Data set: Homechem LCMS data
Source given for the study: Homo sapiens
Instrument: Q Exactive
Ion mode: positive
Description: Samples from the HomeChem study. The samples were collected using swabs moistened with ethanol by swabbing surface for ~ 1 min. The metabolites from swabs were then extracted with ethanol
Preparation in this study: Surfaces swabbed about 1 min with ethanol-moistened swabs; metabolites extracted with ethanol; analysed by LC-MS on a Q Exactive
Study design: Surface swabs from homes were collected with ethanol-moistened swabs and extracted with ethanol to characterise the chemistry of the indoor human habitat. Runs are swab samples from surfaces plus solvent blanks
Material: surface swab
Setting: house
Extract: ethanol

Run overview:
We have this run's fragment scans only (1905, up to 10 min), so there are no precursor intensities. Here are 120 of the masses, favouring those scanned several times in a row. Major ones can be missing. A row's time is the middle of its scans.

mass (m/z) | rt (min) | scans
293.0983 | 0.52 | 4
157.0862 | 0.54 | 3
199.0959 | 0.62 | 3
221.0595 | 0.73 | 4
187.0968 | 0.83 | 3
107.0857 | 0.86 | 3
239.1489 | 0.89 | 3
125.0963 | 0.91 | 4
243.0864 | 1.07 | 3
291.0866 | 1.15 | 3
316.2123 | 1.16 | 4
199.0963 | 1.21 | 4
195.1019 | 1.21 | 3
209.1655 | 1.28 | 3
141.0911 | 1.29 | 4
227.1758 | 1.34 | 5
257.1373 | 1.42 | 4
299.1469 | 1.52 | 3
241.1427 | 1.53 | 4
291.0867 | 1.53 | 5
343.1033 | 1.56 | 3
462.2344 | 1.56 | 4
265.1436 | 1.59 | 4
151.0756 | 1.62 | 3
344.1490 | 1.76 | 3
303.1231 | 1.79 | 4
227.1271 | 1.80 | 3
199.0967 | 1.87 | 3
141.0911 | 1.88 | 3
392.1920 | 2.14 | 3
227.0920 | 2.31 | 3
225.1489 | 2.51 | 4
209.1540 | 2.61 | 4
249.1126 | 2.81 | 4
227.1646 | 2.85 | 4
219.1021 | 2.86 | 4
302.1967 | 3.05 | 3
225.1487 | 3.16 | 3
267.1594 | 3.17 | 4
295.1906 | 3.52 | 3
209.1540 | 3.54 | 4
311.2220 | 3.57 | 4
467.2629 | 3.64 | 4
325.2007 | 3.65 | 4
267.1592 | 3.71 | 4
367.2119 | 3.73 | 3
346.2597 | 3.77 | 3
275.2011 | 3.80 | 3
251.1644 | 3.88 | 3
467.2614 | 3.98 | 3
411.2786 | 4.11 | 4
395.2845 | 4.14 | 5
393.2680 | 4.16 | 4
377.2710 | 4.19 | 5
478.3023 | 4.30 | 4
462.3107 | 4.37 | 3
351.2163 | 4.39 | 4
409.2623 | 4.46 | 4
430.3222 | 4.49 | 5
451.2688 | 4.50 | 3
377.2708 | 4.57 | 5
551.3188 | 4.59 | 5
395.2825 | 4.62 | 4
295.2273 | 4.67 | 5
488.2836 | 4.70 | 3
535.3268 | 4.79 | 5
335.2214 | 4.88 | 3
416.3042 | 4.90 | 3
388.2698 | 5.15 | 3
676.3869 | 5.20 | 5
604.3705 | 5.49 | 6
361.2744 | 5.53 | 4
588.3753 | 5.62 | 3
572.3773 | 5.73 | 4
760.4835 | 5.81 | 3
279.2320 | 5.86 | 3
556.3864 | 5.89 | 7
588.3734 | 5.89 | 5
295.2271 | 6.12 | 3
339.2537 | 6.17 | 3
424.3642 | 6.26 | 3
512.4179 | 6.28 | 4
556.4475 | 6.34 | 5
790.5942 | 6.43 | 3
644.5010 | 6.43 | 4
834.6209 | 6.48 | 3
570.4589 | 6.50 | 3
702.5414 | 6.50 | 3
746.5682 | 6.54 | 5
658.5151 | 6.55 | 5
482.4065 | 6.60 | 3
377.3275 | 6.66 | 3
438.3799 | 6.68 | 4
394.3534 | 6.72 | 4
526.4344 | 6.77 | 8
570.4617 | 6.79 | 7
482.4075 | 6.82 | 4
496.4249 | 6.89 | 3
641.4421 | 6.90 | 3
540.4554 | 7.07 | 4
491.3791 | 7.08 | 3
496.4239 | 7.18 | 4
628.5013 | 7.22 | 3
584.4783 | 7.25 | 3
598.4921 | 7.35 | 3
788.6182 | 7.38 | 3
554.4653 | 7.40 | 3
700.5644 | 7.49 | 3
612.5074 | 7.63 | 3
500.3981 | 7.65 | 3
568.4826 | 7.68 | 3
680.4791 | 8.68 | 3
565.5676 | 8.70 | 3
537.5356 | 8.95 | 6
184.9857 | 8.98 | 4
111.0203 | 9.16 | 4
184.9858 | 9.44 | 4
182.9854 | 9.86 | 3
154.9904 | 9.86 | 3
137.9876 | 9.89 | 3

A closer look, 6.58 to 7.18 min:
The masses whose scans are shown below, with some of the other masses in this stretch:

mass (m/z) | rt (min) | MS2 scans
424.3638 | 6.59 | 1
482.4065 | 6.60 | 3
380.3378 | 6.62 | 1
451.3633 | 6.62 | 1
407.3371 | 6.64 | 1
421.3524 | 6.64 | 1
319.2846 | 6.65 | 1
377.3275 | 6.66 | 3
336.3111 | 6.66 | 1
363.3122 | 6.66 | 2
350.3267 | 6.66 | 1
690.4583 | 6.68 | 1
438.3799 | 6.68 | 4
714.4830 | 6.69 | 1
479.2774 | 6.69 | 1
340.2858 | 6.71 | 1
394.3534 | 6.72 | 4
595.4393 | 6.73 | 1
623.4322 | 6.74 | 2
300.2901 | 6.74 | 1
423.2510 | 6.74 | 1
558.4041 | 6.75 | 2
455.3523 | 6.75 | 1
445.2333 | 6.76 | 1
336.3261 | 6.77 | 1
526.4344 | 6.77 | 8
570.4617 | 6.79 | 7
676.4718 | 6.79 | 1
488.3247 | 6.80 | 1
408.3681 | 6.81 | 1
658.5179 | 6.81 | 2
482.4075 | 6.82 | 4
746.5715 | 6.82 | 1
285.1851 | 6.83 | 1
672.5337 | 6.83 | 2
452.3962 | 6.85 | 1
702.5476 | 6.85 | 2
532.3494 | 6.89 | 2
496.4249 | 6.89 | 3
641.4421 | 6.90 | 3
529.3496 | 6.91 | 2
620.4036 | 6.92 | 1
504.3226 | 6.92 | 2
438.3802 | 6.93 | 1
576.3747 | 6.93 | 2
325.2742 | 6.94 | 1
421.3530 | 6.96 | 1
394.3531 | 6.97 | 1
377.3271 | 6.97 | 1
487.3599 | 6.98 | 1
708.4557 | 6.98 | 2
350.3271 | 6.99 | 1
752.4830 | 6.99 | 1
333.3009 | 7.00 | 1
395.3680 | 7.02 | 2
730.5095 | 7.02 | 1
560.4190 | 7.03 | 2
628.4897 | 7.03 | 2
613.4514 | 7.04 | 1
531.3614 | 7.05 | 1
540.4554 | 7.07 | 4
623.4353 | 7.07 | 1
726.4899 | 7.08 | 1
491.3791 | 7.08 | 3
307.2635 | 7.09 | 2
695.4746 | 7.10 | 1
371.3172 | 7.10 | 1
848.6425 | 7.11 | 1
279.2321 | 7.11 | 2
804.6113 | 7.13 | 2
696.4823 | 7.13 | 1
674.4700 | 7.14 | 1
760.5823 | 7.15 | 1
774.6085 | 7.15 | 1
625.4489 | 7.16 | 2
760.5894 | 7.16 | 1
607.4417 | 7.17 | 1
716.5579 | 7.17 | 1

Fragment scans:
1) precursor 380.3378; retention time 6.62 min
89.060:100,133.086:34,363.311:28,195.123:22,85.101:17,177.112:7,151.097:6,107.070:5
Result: Likely 3,6,9,12-Tetraoxatetracosan-1-ol, CCCCCCCCCCCCOCCOCCOCCOCCO or a close isomer (C20H42O5, [M+NH4]+). (p = 0.83). Class: Organooxygen compounds.
Assigned peaks:
  363.311 C20H43O5+ (NH3 lost)
  195.123 C8H19O5+ (C12H27N lost)
  151.097 C6H15O4+
  107.070 C4H11O3+
  85.101 C6H13+

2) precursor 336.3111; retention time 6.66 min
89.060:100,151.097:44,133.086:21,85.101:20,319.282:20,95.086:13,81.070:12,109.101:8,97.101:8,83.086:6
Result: Likely Triethylene Glycol Monododecyl Ether, CCCCCCCCCCCCOCCOCCOCCO or a close isomer (C18H38O4, [M+NH4]+). (p = 0.78). Class: Organooxygen compounds.
Assigned peaks:
  151.097 C6H15O4+ (C12H27N lost)
  109.101 C8H13+
  97.101 C7H13+
  95.086 C7H11+
  85.101 C6H13+
  83.086 C6H11+
  81.070 C6H9+

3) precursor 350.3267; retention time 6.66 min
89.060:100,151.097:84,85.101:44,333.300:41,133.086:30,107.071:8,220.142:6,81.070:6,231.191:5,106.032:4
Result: Tentatively 2-[2-(2-tridecoxyethoxy)ethoxy]ethanol, CCCCCCCCCCCCCOCCOCCOCCO or a related isomer (C19H40O4, [M+NH4]+). (p = 0.56). Class: Organooxygen compounds.
Assigned peaks:
  333.300 C19H41O4+ (NH3 lost)
  151.097 C6H15O4+ (C13H29N lost)
  107.071 C4H11O3+
  85.101 C6H13+
  81.070 C6H9+

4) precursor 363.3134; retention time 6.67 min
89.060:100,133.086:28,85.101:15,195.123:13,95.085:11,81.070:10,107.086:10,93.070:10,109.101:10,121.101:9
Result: Appears at about the same time as scan 1, and together they fit one molecule, C20H42O5, as [M+NH4]+ there and [M+H]+ here. Tentatively 3,6,9,12-Tetraoxatetracosan-1-ol, CCCCCCCCCCCCOCCOCCOCCOCCO or a related isomer (C20H42O5, [M+H]+). (p = 0.56). Class: Organooxygen compounds.
Ranked candidates for C20H42O5 [M+H]+:
  29% 3,6,9,12-Tetraoxatetracosan-1-ol, CCCCCCCCCCCCOCCOCCOCCOCCO
  3% 2-[2-[2-[2-(3-methylundecoxy)ethoxy]ethoxy]ethoxy]ethanol, CCCCCCCCC(C)CCOCCOCCOCCOCCO
  68% something else
Assigned peaks:
  195.123 C8H19O5+ (C12H24 lost)
  109.101 C8H13+
  107.086 C8H11+
  95.085 C7H11+
  93.070 C7H9+
  85.101 C6H13+
  81.070 C6H9+

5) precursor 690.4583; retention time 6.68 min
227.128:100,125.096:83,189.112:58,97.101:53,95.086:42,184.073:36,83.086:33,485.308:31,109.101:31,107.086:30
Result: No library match. Tentative formulas, best first: C39H64NO9+ 0.69. Under C39H64NO9+: assigned ions: 227.128 C12H19O4+, 189.112 C9H17O4+, 109.101 C8H13+, 107.086 C8H11+, 97.101 C7H13+, 95.086 C7H11+, 83.086 C6H11+.

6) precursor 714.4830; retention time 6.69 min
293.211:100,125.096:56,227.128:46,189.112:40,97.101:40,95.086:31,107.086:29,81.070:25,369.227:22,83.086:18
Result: C38H68NO11+; most likely C38H64O11 as [M+NH4]+. No structure assigned. (p = 0.91).
Assigned peaks:
  369.227 C20H33O6+
  293.211 C18H29O3+
  227.128 C12H19O4+
  189.112 C9H17O4+
  107.086 C8H11+
  97.101 C7H13+
  95.086 C7H11+
  83.086 C6H11+
  81.070 C6H9+

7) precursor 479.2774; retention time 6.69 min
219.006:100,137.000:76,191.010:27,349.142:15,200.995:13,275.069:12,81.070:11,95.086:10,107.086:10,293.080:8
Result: Ion formula probably C23H44O8P+. (p = 0.51).
Assigned peaks:
  349.142 C15H26O7P+ (C8H18O lost)
  293.080 C11H18O7P+ (C12H26O lost)
  219.006 C7H8O6P+
  200.995 C7H6O5P+
  191.010 C6H8O5P+
  137.000 C3H6O4P+
  107.086 C8H11+
  95.086 C7H11+
  81.070 C6H9+

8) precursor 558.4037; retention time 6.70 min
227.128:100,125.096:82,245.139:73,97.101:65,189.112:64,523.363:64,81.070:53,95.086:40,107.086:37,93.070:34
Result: Ion formula probably C30H56NO8+.
Assigned peaks:
  523.363 C30H51O7+ (H2O + NH3 lost)
  245.139 C12H21O5+
  227.128 C12H19O4+
  189.112 C9H17O4+
  107.086 C8H11+
  97.101 C7H13+
  95.086 C7H11+
  93.070 C7H9+
  81.070 C6H9+

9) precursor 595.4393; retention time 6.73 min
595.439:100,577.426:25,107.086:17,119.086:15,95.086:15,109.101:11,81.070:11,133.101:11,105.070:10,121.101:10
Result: Ion formula probably C38H59O5+. A better scan would help confirm this. (p = 0.65).
Assigned peaks:
  595.439 C38H59O5+ precursor
  577.426 C38H57O4+ (H2O lost)
  119.086 C9H11+
  109.101 C8H13+
  107.086 C8H11+
  105.070 C8H9+
  95.086 C7H11+
  81.070 C6H9+

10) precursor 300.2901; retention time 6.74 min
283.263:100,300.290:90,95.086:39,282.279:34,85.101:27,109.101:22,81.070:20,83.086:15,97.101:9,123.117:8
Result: Likely Palmitoylethanolamide, CCCCCCCCCCCCCCCC(=O)NCCO or a close isomer (C18H37NO2, [M+H]+). (p = 0.76). Class: Organonitrogen compounds.
Assigned peaks:
  300.290 C18H38NO2+ precursor
  283.263 C18H35O2+ (NH3 lost)
  282.279 C18H36NO+ (H2O lost)
  123.117 C9H15+
  109.101 C8H13+
  97.101 C7H13+
  95.086 C7H11+
  85.101 C6H13+
  83.086 C6H11+
  81.070 C6H9+

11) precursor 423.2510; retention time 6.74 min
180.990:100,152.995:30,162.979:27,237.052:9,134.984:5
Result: Tentatively dibutyl 2-dibutoxyphosphorylbutanedioate, CCCCOC(=O)CC(C(=O)OCCCC)P(=O)(OCCCC)OCCCC (C20H39O7P, [M+H]+). (p = 0.64). Class: Organic phosphonic acids and derivatives.
Ranked candidates for C20H39O7P [M+H]+:
  64% dibutyl 2-dibutoxyphosphorylbutanedioate, CCCCOC(=O)CC(C(=O)OCCCC)P(=O)(OCCCC)OCCCC
  36% something else
Assigned peaks:
  237.052 C8H14O6P+ (C12H26O lost)
  180.990 C4H6O6P+
  162.979 C4H4O5P+
  152.995 C3H6O5P+
  134.984 C3H4O4P+

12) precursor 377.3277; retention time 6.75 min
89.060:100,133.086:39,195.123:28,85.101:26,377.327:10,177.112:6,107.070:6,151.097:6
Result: Tentatively 2-[2-[2-(2-tridecoxyethoxy)ethoxy]ethoxy]ethanol, CCCCCCCCCCCCCOCCOCCOCCOCCO or a related isomer (C21H44O5, [M+H]+). (p = 0.62). Class: Organooxygen compounds.
Assigned peaks:
  377.327 C21H45O5+ precursor
  195.123 C8H19O5+ (C13H26 lost)
  151.097 C6H15O4+
  107.070 C4H11O3+
  85.101 C6H13+

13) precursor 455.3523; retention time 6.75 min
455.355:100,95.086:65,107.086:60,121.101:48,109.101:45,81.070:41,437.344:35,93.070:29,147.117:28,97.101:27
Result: Composition C30H47O3+; not identified further. (p = 1.00).
Assigned peaks:
  455.355 C30H47O3+ precursor
  147.117 C11H15+
  109.101 C8H13+
  107.086 C8H11+
  97.101 C7H13+
  95.086 C7H11+
  93.070 C7H9+
  81.070 C6H9+

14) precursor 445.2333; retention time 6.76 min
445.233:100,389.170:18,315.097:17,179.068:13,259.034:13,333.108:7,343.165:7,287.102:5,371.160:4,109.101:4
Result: Comes out with scan 11, and together they fit one molecule, C20H39O7P, as [M+H]+ there and [M+Na]+ here. Tentatively dibutyl 2-dibutoxyphosphorylbutanedioate, CCCCOC(=O)CC(C(=O)OCCCC)P(=O)(OCCCC)OCCCC (C20H39O7P, [M+Na]+). (p = 0.51). Class: Organic phosphonic acids and derivatives.
Ranked candidates for C20H39O7P [M+Na]+:
  51% dibutyl 2-dibutoxyphosphorylbutanedioate, CCCCOC(=O)CC(C(=O)OCCCC)P(=O)(OCCCC)OCCCC
  6% CC(C)COC(=O)CC(C(=O)OCC(C)C)P(=O)(OCC(C)C)OCC(C)C (in silico)
  43% something else
Assigned peaks:
  445.233 C20H39NaO7P+ precursor
  389.170 C16H31NaO7P+ (C4H8 lost)
  371.160 C16H29NaO6P+ (C4H10O lost)
  343.165 C15H29NaO5P+ (C5H10O2 lost)
  333.108 C12H23NaO7P+ (C8H16 lost)
  315.097 C12H21NaO6P+ (C8H18O lost)
  287.102 C11H21NaO5P+ (C9H18O2 lost)
  259.034 C8H13NaO6P+ (C12H26O lost)
  179.068 C8H12NaO3+
  109.101 C8H13+

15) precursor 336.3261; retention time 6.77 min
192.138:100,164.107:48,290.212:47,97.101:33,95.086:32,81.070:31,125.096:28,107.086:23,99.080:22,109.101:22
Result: Ion formula probably C22H42NO+. (p = 0.84).
Assigned peaks:
  109.101 C8H13+
  107.086 C8H11+
  99.080 C6H11O+
  97.101 C7H13+
  95.086 C7H11+
  81.070 C6H9+

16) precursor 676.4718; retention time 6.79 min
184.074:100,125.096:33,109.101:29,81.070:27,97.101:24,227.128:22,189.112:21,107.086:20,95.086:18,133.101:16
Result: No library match. No formula scored well. Fragments with one fitting formula: 109.101 C8H13+, 107.086 C8H11+, 97.101 C7H13+, 95.086 C7H11+, 81.070 C6H9+.

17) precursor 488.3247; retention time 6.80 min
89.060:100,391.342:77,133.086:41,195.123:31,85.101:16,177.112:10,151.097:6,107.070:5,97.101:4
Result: Likely CCCCCCCCCCCCCCOCCOCCOCCOCCOS(=O)(=O)O or a close isomer (C22H46O8S, [M+NH4]+). (p = 0.74). Class: Organic sulfuric acids and derivatives.
Assigned peaks:
  391.342 C22H47O5+ (H3NO3S lost)
  195.123 C8H19O5+
  177.112 C8H17O4+
  151.097 C6H15O4+
  107.070 C4H11O3+
  97.101 C7H13+
  89.060 C4H9O2+
  85.101 C6H13+

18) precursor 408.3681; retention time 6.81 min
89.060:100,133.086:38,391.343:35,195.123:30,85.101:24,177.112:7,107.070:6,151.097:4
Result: Tentatively 2-[2-[2-(2-tetradecoxyethoxy)ethoxy]ethoxy]ethanol, CCCCCCCCCCCCCCOCCOCCOCCOCCO or a related isomer (C22H46O5, [M+NH4]+). (p = 0.68). Class: Organooxygen compounds.
Assigned peaks:
  391.343 C22H47O5+ (NH3 lost)
  195.123 C8H19O5+
  151.097 C6H15O4+
  107.070 C4H11O3+
  85.101 C6H13+

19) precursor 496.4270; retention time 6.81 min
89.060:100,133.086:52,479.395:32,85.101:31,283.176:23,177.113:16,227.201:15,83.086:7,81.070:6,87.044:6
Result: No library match. No formula scored well. Fragments with one fitting formula: 89.060 C4H9O2+, 87.044 C4H7O2+, 85.101 C6H13+, 83.086 C6H11+, 81.070 C6H9+. Possible markers: 89.060 (polyethylene glycol unit).

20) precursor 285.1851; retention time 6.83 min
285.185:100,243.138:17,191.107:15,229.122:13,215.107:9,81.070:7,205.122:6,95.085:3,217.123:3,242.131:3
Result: Composition C19H25O2+; not identified further. (p = 0.99).
Assigned peaks:
  285.185 C19H25O2+ precursor
  243.138 C16H19O2+ (C3H6 lost)
  242.131 C16H18O2+•
  229.122 C15H17O2+ (C4H8 lost)
  217.123 C14H17O2+ (C5H8 lost)
  215.107 C14H15O2+ (C5H10 lost)
  205.122 C13H17O2+ (C6H8 lost)
  191.107 C12H15O2+ (C7H10 lost)
  95.085 C7H11+ (C12H14O2 lost)
  81.070 C6H9+

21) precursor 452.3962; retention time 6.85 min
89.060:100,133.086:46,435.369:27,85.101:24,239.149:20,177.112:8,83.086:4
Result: Likely CCCCCCCCCCCCCCOCCOCCOCCOCCOCCO or a close isomer (C24H50O6, [M+NH4]+). (p = 0.73). Class: Organooxygen compounds.
Assigned peaks:
  435.369 C24H51O6+ (NH3 lost)
  239.149 C10H23O6+
  85.101 C6H13+
  83.086 C6H11+

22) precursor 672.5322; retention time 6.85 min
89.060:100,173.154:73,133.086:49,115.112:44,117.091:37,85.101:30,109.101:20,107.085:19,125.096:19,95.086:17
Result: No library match. No formula scored well. Fragments with one fitting formula: 117.091 C6H13O2+, 115.112 C7H15O+, 109.101 C8H13+, 107.085 C8H11+, 95.086 C7H11+, 89.060 C4H9O2+, 85.101 C6H13+. Possible markers: 89.060 (polyethylene glycol unit).

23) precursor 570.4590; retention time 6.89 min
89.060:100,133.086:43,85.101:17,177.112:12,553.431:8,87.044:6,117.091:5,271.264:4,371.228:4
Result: C29H64NO9+; most likely C29H60O9 as [M+NH4]+. No structure assigned. (p = 0.98). Class: Organooxygen compounds.
Ranked candidates for C29H60O9 [M+NH4]+:
  24% CCCCCCCCCCCCCOCCOCCOCCOCCOCCOCCOCCOCCO
  4% CCCCCCCCCCCCOCCOCCOCCOCCOCCOCCOCCOCCOC
  3% CC(C)CCCCCCCCCCOCCOCCOCCOCCOCCOCCOCCOCCO
  69% something else
Assigned peaks:
  553.431 C29H61O9+ (NH3 lost)
  371.228 C16H35O9+ (C13H29N lost)
  271.264 C17H35O2+
  177.112 C8H17O4+
  117.091 C6H13O2+
  89.060 C4H9O2+
  87.044 C4H7O2+
  85.101 C6H13+

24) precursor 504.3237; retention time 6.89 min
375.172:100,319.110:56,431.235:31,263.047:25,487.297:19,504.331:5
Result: Tentatively CC(C)(C)c1cc2c(c(C(C)(C)C)c1)OP(=O)(O)Oc1c(cc(C(C)(C)C)cc1C(C)(C)C)C2 (C29H43O4P, [M+NH4]+). (p = 0.63).
Ranked candidates for C29H43O4P [M+NH4]+:
  63% CC(C)(C)c1cc2c(c(C(C)(C)C)c1)OP(=O)(O)Oc1c(cc(C(C)(C)C)cc1C(C)(C)C)C2
  37% something else
Assigned peaks:
  487.297 C29H44O4P+ (NH3 lost)
  431.235 C25H36O4P+ (C4H11N lost)
  375.172 C21H28O4P+ (C8H19N lost)
  319.110 C17H20O4P+ (C12H27N lost)
  263.047 C13H12O4P+

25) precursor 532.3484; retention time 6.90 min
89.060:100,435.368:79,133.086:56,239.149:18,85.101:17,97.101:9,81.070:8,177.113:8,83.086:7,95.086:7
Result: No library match. No formula scored well. Fragments with one fitting formula: 97.101 C7H13+, 95.086 C7H11+, 89.060 C4H9O2+, 85.101 C6H13+, 83.086 C6H11+, 81.070 C6H9+. Possible markers: 89.060 (polyethylene glycol unit).

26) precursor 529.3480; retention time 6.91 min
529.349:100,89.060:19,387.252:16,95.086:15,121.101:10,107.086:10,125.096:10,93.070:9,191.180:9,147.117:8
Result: Ion formula probably C30H50NaO6+. A better scan would help confirm this. (p = 0.75).
Assigned peaks:
  529.349 C30H50NaO6+ precursor
  387.252 C22H36NaO4+ (C8H14O2 lost)
  191.180 C14H23+
  147.117 C11H15+
  107.086 C8H11+
  95.086 C7H11+
  93.070 C7H9+

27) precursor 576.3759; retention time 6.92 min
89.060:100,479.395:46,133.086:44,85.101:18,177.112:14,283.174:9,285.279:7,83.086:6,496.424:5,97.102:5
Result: Tentatively CCCCCCCCCCCCCCOCCOCCOCCOCCOCCOCCOS(=O)(=O)O or a related isomer (C26H54O10S, [M+NH4]+). (p = 0.53). Class: Organic sulfuric acids and derivatives.
Assigned peaks:
  479.395 C26H55O7+ (H3NO3S lost)
  285.279 C18H37O2+
  283.174 C12H27O7+
  177.112 C8H17O4+
  97.102 C7H13+
  89.060 C4H9O2+
  85.101 C6H13+
  83.086 C6H11+

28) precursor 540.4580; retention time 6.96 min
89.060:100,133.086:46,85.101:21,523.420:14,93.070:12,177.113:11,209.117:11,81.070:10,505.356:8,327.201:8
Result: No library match. No formula scored well. Fragments with one fitting formula: 93.070 C7H9+, 89.060 C4H9O2+, 85.101 C6H13+, 81.070 C6H9+. Possible markers: 89.060 (polyethylene glycol unit).

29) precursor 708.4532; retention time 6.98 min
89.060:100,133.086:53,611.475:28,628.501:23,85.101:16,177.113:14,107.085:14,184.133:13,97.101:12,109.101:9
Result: Tentatively CCCCCCCCCCCCCCOCCOCCOCCOCCOCCOCCOCCOCCOCCOS(=O)(=O)O or a related isomer (C32H66O13S, [M+NH4]+). (p = 0.55).
Assigned peaks:
  611.475 C32H67O10+ (H3NO3S lost)
  184.133 C10H18NO2+
  177.113 C8H17O4+
  109.101 C8H13+
  107.085 C8H11+
  97.101 C7H13+
  89.060 C4H9O2+
  85.101 C6H13+

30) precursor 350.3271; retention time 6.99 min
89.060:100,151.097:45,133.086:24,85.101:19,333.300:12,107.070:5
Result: Tentatively 2-[2-(2-tridecoxyethoxy)ethoxy]ethanol, CCCCCCCCCCCCCOCCOCCOCCO or a related isomer (C19H40O4, [M+NH4]+). (p = 0.56). Class: Organooxygen compounds.
Assigned peaks:
  333.300 C19H41O4+ (NH3 lost)
  151.097 C6H15O4+ (C13H29N lost)
  107.070 C4H11O3+
  85.101 C6H13+

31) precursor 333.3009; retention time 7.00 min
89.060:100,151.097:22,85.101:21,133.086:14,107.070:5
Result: Comes out with scan 30, and together they fit one molecule, C19H40O4, as [M+NH4]+ there and [M+H]+ here. Tentatively 2-[2-(2-tridecoxyethoxy)ethoxy]ethanol, CCCCCCCCCCCCCOCCOCCOCCO or a related isomer (C19H40O4, [M+H]+). (p = 0.62). Class: Organooxygen compounds.
Assigned peaks:
  151.097 C6H15O4+ (C13H26 lost)
  107.070 C4H11O3+
  85.101 C6H13+

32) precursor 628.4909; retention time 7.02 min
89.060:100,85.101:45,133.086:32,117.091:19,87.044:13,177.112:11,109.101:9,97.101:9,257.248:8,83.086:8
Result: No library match. No formula scored well. Fragments with one fitting formula: 117.091 C6H13O2+, 109.101 C8H13+, 97.101 C7H13+, 89.060 C4H9O2+, 87.044 C4H7O2+, 85.101 C6H13+, 83.086 C6H11+. Possible markers: 89.060 (polyethylene glycol unit).

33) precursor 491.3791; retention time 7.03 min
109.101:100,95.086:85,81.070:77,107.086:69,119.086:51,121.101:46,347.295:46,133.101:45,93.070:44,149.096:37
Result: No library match. Tentative formulas, best first: C24H51N4O6+ 0.15. Fragments with one fitting formula: 119.086 C9H11+, 109.101 C8H13+, 107.086 C8H11+, 95.086 C7H11+, 93.070 C7H9+, 81.070 C6H9+.

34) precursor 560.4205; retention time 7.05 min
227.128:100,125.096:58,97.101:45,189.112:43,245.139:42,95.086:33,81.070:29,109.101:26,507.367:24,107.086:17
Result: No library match. No formula scored well. Fragments with one fitting formula: 109.101 C8H13+, 107.086 C8H11+, 97.101 C7H13+, 95.086 C7H11+, 81.070 C6H9+.

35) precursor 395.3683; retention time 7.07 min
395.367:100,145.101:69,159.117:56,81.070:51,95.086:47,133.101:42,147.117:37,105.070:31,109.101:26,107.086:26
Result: C29H47+; most likely C29H50O2 as [M+H-2H2O]+. No structure assigned. (p = 0.85). Class: Steroids and steroid derivatives.
Assigned peaks:
  395.367 C29H47+ precursor
  159.117 C12H15+
  147.117 C11H15+
  145.101 C11H13+
  109.101 C8H13+
  107.086 C8H11+
  105.070 C8H9+
  95.086 C7H11+
  81.070 C6H9+

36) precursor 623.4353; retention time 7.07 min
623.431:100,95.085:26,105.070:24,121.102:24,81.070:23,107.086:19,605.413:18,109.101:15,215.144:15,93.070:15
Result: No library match. No formula scored well. Fragments with one fitting formula: 109.101 C8H13+, 107.086 C8H11+, 105.070 C8H9+, 95.085 C7H11+, 93.070 C7H9+, 81.070 C6H9+.

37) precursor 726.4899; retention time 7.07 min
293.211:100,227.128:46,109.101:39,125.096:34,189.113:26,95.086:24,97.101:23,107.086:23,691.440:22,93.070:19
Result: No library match. Tentative formulas, best first: C38H68N3O10+ 0.40. Fragments with one fitting formula: 109.101 C8H13+, 107.086 C8H11+, 97.101 C7H13+, 95.086 C7H11+, 93.070 C7H9+.

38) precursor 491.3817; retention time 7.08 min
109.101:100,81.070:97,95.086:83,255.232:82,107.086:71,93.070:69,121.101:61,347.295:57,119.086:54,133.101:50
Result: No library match. No formula scored well. Fragments with one fitting formula: 119.086 C9H11+, 109.101 C8H13+, 107.086 C8H11+, 95.086 C7H11+, 93.070 C7H9+, 81.070 C6H9+.

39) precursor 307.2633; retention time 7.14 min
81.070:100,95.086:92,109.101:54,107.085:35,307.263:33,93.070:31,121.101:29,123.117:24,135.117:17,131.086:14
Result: C20H35O2+; most likely C20H34O2 as [M+H]+. No structure assigned. (p = 0.95). Class: Fatty Acyls.
Assigned peaks:
  307.263 C20H35O2+ precursor
  135.117 C10H15+ (C10H20O2 lost)
  131.086 C10H11+
  123.117 C9H15+ (C11H20O2 lost)
  109.101 C8H13+ (C12H22O2 lost)
  107.085 C8H11+
  95.086 C7H11+
  93.070 C7H9+
  81.070 C6H9+

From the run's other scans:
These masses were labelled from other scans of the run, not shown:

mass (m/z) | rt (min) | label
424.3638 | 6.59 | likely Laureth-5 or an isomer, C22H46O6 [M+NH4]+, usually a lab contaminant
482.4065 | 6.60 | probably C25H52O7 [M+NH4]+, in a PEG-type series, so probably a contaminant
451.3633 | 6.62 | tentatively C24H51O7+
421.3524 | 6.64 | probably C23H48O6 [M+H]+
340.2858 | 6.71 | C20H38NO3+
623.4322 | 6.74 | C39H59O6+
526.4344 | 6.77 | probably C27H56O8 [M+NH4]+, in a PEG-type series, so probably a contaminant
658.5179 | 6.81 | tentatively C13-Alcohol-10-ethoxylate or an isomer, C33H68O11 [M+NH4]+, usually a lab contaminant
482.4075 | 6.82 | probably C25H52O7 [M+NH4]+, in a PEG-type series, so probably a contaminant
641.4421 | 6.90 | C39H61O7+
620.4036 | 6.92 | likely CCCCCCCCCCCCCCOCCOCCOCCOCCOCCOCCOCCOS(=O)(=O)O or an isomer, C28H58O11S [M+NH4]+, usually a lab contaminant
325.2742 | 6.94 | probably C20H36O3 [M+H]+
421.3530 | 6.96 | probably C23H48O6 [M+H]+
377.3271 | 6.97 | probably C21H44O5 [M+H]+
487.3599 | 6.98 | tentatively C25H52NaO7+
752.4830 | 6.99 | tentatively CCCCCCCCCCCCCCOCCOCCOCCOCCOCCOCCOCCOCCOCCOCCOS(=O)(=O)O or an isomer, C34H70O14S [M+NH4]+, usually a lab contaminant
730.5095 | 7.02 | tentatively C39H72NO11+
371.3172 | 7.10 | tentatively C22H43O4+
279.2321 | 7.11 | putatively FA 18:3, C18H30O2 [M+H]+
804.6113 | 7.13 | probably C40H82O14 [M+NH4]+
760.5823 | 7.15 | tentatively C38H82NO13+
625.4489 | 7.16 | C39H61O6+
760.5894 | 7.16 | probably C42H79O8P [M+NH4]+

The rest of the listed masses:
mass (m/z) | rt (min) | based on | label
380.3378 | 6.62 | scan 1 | likely 3,6,9,12-Tetraoxatetracosan-1-ol or an isomer, C20H42O5 [M+NH4]+, usually a lab contaminant
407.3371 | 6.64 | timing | probably [M+H]+ of the molecule that gives 424.3638 (likely Laureth-5 or an isomer), usually a lab contaminant
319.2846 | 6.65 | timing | probably [M+H]+ of the molecule that gives 336.3111 (likely Triethylene Glycol Monododecyl Ether or an isomer), usually a lab contaminant
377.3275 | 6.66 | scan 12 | tentatively 2-[2-[2-(2-tridecoxyethoxy)ethoxy]ethoxy]ethanol or an isomer, C21H44O5 [M+H]+, usually a lab contaminant
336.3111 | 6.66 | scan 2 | likely Triethylene Glycol Monododecyl Ether or an isomer, C18H38O4 [M+NH4]+, usually a lab contaminant
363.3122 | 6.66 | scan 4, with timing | probably [M+H]+ of the molecule that gives 380.3378 (likely 3,6,9,12-Tetraoxatetracosan-1-ol or an isomer), usually a lab contaminant
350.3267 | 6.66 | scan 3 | tentatively 2-[2-(2-tridecoxyethoxy)ethoxy]ethanol or an isomer, C19H40O4 [M+NH4]+, usually a lab contaminant
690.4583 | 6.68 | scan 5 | unknown
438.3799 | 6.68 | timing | probably [M+NH4]+ of the molecule that gives 421.3524 (C23H48O6)
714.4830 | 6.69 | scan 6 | probably C38H64O11 [M+NH4]+
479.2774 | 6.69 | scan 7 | tentatively C23H44O8P+
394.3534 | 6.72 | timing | probably [M+NH4]+ of the molecule that gives 377.3275 (C21H44O5), usually a lab contaminant
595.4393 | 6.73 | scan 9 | tentatively C38H59O5+
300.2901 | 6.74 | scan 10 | likely Palmitoylethanolamide or an isomer, C18H37NO2 [M+H]+
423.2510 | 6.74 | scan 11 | tentatively dibutyl 2-dibutoxyphosphorylbutanedioate, C20H39O7P [M+H]+, usually a lab contaminant
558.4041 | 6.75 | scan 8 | tentatively C30H56NO8+
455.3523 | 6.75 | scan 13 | C30H47O3+
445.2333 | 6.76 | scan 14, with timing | probably [M+Na]+ of the molecule that gives 423.2510 (tentatively dibutyl 2-dibutoxyphosphorylbutanedioate), usually a lab contaminant
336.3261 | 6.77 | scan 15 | tentatively C22H42NO+
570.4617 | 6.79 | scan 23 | probably C29H60O9 [M+NH4]+, in a PEG-type series, so probably a contaminant
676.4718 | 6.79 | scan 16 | unknown
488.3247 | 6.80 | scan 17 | likely CCCCCCCCCCCCCCOCCOCCOCCOCCOS(=O)(=O)O or an isomer, C22H46O8S [M+NH4]+, usually a lab contaminant
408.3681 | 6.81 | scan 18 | tentatively 2-[2-[2-(2-tetradecoxyethoxy)ethoxy]ethoxy]ethanol or an isomer, C22H46O5 [M+NH4]+, usually a lab contaminant
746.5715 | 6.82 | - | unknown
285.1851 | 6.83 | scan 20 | C19H25O2+
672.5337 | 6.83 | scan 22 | unknown
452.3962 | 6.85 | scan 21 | likely CCCCCCCCCCCCCCOCCOCCOCCOCCOCCO or an isomer, C24H50O6 [M+NH4]+, usually a lab contaminant
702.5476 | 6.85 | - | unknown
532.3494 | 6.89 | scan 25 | unknown
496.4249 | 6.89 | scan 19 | unknown
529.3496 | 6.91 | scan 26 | tentatively C30H50NaO6+
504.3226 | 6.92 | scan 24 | tentatively CC(C)(C)c1cc2c(c(C(C)(C)C)c1)OP(=O)(O)Oc1c(cc(C(C)(C)C)cc1C(C)(C)C)C2, C29H43O4P [M+NH4]+, usually a lab contaminant
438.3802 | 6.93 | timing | probably [M+NH4]+ of the molecule that gives 421.3530 (C23H48O6)
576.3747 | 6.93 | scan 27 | tentatively CCCCCCCCCCCCCCOCCOCCOCCOCCOCCOCCOS(=O)(=O)O or an isomer, C26H54O10S [M+NH4]+, usually a lab contaminant
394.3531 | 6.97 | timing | probably [M+NH4]+ of the molecule that gives 377.3271 (C21H44O5)
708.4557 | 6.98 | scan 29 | tentatively CCCCCCCCCCCCCCOCCOCCOCCOCCOCCOCCOCCOCCOCCOS(=O)(=O)O or an isomer, C32H66O13S [M+NH4]+, usually a lab contaminant
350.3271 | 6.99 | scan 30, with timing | probably [M+NH4]+ of the molecule that gives 333.3009 (tentatively 2-[2-(2-tridecoxyethoxy)ethoxy]ethanol or an isomer), usually a lab contaminant
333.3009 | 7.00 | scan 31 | tentatively 2-[2-(2-tridecoxyethoxy)ethoxy]ethanol or an isomer, C19H40O4 [M+H]+, usually a lab contaminant
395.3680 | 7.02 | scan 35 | probably C29H50O2 [M+H-2H2O]+
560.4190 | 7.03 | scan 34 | unknown
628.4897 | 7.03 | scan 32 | unknown
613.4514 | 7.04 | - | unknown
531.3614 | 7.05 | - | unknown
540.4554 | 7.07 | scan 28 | unknown
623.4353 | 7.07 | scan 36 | unknown
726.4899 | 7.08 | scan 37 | unknown
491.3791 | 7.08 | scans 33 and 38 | unknown
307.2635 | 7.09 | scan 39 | probably C20H34O2 [M+H]+
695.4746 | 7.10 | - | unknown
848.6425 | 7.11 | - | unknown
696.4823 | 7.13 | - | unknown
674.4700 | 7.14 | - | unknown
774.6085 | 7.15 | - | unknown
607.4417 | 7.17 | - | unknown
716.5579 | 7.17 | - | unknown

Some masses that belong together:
- At 6.59 min, 2 masses probably come from one molecule, likely Laureth-5 or an isomer (C22H46O6), usually a lab contaminant: 424.3638 [M+NH4]+ and 407.3371 [M+H]+.
- At 6.62 min, 2 masses probably come from one molecule, likely 3,6,9,12-Tetraoxatetracosan-1-ol or an isomer (C20H42O5), usually a lab contaminant: 380.3378 [M+NH4]+ and 363.3122 [M+H]+.
- At 6.64 min, 2 masses probably come from one molecule, C23H48O6: 421.3524 [M+H]+ and 438.3799 [M+NH4]+.
- At 6.66 min, 2 masses probably come from one molecule, tentatively 2-[2-[2-(2-tridecoxyethoxy)ethoxy]ethoxy]ethanol or an isomer (C21H44O5), usually a lab contaminant: 377.3275 [M+H]+ and 394.3534 [M+NH4]+.
- At 6.66 min, 2 masses probably come from one molecule, likely Triethylene Glycol Monododecyl Ether or an isomer (C18H38O4), usually a lab contaminant: 336.3111 [M+NH4]+ and 319.2846 [M+H]+.
- At 6.74 min, 2 masses probably come from one molecule, tentatively dibutyl 2-dibutoxyphosphorylbutanedioate (C20H39O7P), usually a lab contaminant: 423.2510 [M+H]+ and 445.2333 [M+Na]+.
- At 6.96 min, 2 masses probably come from one molecule, C23H48O6: 421.3530 [M+H]+ and 438.3802 [M+NH4]+.
- At 6.97 min, 2 masses probably come from one molecule, C21H44O5: 377.3271 [M+H]+ and 394.3531 [M+NH4]+.
- At 7.00 min, 2 masses probably come from one molecule, tentatively 2-[2-(2-tridecoxyethoxy)ethoxy]ethanol or an isomer (C19H40O4), usually a lab contaminant: 333.3009 [M+H]+ and 350.3271 [M+NH4]+.